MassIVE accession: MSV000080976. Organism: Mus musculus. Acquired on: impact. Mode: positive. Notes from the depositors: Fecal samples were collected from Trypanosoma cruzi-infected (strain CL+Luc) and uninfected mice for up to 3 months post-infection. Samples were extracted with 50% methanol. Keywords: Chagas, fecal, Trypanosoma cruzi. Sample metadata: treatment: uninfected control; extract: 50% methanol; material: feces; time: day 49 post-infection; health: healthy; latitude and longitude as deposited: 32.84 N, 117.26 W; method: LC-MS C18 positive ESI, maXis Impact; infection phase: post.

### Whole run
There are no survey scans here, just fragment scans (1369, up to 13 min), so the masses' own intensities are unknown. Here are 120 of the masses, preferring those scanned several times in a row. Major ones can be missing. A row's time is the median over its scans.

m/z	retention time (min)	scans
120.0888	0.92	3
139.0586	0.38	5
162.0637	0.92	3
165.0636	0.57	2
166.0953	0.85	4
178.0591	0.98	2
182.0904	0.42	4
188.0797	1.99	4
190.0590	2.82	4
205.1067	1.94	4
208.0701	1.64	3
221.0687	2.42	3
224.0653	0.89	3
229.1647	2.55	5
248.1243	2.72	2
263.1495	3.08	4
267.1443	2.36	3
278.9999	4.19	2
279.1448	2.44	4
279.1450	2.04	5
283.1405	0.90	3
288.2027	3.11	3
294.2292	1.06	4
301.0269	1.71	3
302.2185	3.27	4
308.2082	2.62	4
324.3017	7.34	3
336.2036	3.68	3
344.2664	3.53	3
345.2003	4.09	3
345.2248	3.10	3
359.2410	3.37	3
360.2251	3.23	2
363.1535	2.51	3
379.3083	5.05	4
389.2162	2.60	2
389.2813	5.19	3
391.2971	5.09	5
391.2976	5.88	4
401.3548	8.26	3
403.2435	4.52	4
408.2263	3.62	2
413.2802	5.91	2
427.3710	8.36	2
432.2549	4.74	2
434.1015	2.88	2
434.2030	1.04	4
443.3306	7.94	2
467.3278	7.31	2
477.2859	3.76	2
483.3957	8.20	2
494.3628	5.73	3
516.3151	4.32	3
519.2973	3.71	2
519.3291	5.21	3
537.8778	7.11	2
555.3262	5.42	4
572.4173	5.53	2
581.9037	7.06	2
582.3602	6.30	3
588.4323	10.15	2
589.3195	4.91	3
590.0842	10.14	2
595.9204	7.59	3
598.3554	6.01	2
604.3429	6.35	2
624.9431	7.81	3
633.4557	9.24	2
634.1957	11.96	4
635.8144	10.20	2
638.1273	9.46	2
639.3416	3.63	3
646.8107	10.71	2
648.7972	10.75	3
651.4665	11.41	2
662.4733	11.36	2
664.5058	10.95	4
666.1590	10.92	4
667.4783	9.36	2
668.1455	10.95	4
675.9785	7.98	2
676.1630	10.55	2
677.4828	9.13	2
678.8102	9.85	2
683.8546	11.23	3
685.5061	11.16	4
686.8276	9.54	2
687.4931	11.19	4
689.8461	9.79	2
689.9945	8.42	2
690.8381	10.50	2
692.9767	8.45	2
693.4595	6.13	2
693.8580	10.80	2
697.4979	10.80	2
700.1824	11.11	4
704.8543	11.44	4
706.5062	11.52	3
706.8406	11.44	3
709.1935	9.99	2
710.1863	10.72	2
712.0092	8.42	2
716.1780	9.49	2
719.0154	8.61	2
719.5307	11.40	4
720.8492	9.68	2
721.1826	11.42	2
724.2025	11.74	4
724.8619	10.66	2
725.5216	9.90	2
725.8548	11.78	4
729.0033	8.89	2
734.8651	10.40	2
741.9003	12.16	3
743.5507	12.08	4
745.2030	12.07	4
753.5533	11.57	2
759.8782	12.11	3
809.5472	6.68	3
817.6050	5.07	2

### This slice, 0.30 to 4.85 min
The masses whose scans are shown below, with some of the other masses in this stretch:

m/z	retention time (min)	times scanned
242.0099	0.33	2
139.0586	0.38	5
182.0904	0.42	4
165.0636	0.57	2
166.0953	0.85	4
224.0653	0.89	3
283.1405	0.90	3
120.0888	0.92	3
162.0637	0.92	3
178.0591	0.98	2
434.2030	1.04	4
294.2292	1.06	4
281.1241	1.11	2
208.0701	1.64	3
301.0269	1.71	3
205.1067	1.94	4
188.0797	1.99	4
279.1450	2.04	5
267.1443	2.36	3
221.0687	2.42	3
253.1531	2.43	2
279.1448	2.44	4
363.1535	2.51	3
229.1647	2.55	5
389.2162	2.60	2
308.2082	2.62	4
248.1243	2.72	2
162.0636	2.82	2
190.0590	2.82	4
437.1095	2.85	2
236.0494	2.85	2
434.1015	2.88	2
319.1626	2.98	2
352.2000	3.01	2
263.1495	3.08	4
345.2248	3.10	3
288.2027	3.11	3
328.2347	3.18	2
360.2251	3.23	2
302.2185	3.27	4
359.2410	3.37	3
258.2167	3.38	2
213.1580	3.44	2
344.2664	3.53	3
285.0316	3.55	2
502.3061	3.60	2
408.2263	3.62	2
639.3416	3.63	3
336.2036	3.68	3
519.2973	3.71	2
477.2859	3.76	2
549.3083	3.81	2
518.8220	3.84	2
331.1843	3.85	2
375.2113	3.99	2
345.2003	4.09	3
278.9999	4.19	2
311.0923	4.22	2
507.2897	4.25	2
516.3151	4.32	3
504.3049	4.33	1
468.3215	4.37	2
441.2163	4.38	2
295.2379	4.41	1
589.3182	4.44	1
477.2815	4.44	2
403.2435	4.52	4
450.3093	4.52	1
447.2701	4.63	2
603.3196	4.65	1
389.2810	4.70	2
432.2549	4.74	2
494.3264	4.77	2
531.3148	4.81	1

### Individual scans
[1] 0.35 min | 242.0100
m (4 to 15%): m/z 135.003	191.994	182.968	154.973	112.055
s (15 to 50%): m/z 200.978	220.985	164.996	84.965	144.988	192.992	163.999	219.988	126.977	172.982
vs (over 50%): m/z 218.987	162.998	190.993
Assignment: Reads as inorganic or metal-containing ion. (p = 0.80)

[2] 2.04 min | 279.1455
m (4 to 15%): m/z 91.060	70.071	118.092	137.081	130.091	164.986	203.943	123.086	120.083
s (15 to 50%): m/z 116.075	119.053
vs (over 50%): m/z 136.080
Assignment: Tentative composition C12H23O7+. The call may need more than this one scan. Some main peaks are unassigned, so the spectrum may be mixed.

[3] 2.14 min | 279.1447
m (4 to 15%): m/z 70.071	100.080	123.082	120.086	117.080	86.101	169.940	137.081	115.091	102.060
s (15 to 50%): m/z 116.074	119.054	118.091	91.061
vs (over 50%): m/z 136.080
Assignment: Tentative composition C12H23O7+. The call may need more than this one scan. Some main peaks are unassigned, so the spectrum may be mixed.

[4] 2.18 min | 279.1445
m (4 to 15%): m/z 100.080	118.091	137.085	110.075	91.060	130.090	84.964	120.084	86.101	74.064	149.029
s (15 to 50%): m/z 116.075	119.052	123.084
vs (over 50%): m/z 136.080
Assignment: Tentative composition C12H23O7+. The call may need more than this one scan. Some main peaks are unassigned, so the spectrum may be mixed.

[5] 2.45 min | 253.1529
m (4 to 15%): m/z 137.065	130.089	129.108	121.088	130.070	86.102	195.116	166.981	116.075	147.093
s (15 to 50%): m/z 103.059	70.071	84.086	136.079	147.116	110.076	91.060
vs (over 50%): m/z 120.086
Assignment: Composition C11H22N2NaO3+; not identified further. Another ion of the same compound would help confirm this.

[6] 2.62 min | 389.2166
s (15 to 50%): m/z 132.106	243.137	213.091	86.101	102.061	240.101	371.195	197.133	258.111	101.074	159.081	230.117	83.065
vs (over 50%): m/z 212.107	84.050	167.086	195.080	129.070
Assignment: No annotation.

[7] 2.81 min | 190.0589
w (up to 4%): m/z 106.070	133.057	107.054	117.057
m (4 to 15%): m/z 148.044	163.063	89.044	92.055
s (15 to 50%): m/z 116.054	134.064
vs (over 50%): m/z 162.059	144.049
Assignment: Probably not a sample metabolite as such: aluminium adduct ion, AlC10H11O2+. (p = 0.58)

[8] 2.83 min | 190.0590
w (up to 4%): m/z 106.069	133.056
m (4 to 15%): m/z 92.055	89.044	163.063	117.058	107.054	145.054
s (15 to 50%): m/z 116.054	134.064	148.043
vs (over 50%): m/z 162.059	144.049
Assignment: Probably not a sample metabolite as such: aluminium adduct ion, AlC10H11O2+. (p = 0.58)

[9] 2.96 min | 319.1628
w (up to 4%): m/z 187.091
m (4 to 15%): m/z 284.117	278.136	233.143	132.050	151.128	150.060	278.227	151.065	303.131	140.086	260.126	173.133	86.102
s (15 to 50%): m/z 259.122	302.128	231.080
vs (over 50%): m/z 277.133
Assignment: Reads as metal adduct ion. (p = 0.55)

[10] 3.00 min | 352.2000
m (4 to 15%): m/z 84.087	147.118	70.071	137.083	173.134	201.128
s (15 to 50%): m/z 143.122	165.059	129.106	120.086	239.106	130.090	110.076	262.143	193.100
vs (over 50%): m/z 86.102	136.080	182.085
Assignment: Unknown.

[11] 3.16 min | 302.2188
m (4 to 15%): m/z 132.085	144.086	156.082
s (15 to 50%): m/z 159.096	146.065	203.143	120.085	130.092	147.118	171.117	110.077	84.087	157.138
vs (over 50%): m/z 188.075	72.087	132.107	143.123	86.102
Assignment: No confident match or formula.

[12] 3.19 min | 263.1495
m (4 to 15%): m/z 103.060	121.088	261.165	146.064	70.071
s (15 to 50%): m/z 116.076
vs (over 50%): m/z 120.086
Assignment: Tentative composition C12H23O6+. The call may need more than this one scan. Some main peaks are unassigned, so the spectrum may be mixed.

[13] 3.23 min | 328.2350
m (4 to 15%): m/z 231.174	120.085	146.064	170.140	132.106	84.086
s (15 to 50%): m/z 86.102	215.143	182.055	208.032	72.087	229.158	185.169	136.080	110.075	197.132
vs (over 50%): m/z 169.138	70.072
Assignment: Tentative composition C14H34NO7+. The call may need more than this one scan. Some main peaks are unassigned, so the spectrum may be mixed.

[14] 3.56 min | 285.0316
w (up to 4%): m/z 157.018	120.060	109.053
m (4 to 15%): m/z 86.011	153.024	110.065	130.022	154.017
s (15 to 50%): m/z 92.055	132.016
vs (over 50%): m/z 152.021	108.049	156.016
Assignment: Tentative formulas, best first: C7H14N2O6PS+, score 0.13.

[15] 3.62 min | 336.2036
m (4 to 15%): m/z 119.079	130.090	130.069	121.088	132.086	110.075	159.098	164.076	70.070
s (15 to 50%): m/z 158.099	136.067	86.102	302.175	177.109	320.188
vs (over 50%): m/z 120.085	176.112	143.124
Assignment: Unknown.

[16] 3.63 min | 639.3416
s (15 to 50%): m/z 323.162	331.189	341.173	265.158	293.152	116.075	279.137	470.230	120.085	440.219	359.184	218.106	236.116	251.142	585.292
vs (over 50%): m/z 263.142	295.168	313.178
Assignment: Tentative formulas, best first: C34H47N4O8+, score 0.18.

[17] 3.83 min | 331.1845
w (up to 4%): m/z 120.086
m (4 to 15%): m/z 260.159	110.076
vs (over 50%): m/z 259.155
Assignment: Tentative formulas, best first: C19H27N2OS+, score 0.10.

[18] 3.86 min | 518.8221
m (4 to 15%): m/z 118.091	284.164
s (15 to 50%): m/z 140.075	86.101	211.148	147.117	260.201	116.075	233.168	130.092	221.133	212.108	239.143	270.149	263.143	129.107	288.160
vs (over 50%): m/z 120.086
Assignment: Unassigned.

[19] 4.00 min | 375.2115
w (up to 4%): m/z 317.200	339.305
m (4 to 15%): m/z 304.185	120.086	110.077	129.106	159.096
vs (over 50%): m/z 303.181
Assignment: Tentative formulas, best first: C21H31N2O2S+, score 0.08.

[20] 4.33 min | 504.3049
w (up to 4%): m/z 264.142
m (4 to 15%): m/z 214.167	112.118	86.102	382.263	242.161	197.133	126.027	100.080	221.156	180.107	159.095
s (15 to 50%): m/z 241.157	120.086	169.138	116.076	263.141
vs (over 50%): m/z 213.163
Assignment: Tentative composition C25H46NO7S+.

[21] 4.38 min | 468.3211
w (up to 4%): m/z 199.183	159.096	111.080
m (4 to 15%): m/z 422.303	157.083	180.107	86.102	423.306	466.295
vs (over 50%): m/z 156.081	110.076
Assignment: [M+H]+ of C28H41N3O3; a weak lead is CCC=CCC=CCC=CCC=CCC=CCCCCCC(=O)NC(Cc1ncc[nH]1)C(=O)O or something close to it. This scan alone may not settle the call. (p = 0.63).
Annotated peaks:
  156.081: C11H10N+
Structure candidates for C28H41N3O3 [M+H]+, most likely first:
  CCC=CCC=CCC=CCC=CCC=CCCCCCC(=O)NC(Cc1ncc[nH]1)C(=O)O, p=21%
  something else, p=79%

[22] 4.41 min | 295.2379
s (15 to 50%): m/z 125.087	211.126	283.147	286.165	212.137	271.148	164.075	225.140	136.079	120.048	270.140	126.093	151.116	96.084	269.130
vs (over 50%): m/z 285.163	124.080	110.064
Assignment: Not annotated.

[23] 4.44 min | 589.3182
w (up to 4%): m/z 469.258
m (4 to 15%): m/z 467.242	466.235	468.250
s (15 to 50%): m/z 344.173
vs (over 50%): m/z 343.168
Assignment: Tentative formulas, best first: C29H50O10P+, score 0.18.

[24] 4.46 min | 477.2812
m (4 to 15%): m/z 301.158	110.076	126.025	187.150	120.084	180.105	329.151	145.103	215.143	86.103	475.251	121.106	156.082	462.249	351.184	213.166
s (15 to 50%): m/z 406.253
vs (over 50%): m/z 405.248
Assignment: Tentative formulas, best first: C26H41N2O4S+, score 0.09.

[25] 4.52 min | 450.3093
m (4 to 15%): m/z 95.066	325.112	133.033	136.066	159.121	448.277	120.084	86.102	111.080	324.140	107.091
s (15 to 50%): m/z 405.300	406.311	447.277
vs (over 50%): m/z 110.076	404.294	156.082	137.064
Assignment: Unknown.

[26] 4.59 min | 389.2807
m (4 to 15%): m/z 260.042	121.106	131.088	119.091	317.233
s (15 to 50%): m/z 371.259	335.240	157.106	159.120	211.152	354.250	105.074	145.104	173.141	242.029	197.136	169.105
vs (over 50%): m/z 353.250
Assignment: No annotation.

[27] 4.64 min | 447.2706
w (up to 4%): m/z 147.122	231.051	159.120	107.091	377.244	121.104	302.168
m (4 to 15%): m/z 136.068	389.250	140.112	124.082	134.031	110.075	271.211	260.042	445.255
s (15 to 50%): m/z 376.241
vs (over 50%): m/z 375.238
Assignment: Tentative composition C24H40NaO6+. Another ion of the same compound would help confirm this.

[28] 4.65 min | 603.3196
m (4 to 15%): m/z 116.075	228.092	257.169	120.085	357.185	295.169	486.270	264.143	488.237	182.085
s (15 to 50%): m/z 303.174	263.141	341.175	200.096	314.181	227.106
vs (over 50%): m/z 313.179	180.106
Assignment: Likely formula C34H42N4O6 ([M+H]+, ion C34H43N4O6+). This scan alone may not settle the call. (p = 0.81).
Annotated peaks:
  227.106: C10H15N2O4+
  263.141: C14H19N2O3+
  486.270: C31H36NO4+
  488.237: C32H30N3O2+

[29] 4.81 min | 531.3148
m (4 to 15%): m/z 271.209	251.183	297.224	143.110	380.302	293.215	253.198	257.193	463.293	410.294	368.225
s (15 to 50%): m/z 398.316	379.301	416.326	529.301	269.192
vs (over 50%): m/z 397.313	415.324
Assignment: Tentative composition C27H48O8P+. This scan alone may not settle the call.

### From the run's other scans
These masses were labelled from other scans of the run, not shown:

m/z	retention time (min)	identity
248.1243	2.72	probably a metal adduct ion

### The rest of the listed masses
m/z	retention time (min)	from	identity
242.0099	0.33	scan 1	probably an inorganic or metal-containing ion
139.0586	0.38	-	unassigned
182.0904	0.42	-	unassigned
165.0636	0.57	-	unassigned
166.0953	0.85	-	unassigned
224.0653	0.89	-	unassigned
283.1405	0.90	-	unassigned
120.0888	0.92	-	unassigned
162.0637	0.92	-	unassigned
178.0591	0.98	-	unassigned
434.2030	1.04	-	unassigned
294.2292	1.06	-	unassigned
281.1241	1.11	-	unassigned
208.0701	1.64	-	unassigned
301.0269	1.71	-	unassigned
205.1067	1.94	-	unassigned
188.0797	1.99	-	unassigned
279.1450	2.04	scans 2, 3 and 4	tentatively C12H23O7+ (the spectrum may be mixed)
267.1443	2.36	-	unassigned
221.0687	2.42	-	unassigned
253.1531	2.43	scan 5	probably C11H22N2NaO3+
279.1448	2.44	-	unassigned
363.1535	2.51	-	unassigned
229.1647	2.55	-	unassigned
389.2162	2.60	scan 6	unassigned
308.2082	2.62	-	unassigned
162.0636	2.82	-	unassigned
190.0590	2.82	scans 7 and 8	probably an aluminium adduct ion
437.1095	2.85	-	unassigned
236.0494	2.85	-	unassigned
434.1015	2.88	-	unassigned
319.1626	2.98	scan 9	probably a metal adduct ion
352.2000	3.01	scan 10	unassigned
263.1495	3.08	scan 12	tentatively C12H23O6+ (the spectrum may be mixed)
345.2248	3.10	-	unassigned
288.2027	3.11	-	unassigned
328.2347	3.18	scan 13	tentatively C14H34NO7+ (the spectrum may be mixed)
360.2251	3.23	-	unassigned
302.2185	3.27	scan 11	unassigned
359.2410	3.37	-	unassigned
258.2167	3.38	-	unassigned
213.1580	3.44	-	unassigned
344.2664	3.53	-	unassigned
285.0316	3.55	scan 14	unassigned
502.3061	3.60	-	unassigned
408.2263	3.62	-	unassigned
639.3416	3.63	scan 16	unassigned
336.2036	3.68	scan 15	unassigned
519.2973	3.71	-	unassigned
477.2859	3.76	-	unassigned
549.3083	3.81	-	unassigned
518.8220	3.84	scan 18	unassigned
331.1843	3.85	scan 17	unassigned
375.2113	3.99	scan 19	unassigned
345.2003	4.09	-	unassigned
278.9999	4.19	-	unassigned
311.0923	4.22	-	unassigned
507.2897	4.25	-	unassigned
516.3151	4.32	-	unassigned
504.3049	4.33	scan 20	tentatively C25H46NO7S+
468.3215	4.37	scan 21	tentatively CCC=CCC=CCC=CCC=CCC=CCCCCCC(=O)NC(Cc1ncc[nH]1)C(=O)O or an isomer, C28H41N3O3 [M+H]+
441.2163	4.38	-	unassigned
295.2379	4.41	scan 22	unassigned
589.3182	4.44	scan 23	unassigned
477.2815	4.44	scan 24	unassigned
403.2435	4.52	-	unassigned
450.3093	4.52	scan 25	unassigned
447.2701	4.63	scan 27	tentatively C24H40NaO6+
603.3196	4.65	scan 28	probably C34H42N4O6 [M+H]+
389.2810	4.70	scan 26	unassigned
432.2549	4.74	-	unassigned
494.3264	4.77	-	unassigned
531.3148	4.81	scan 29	tentatively C27H48O8P+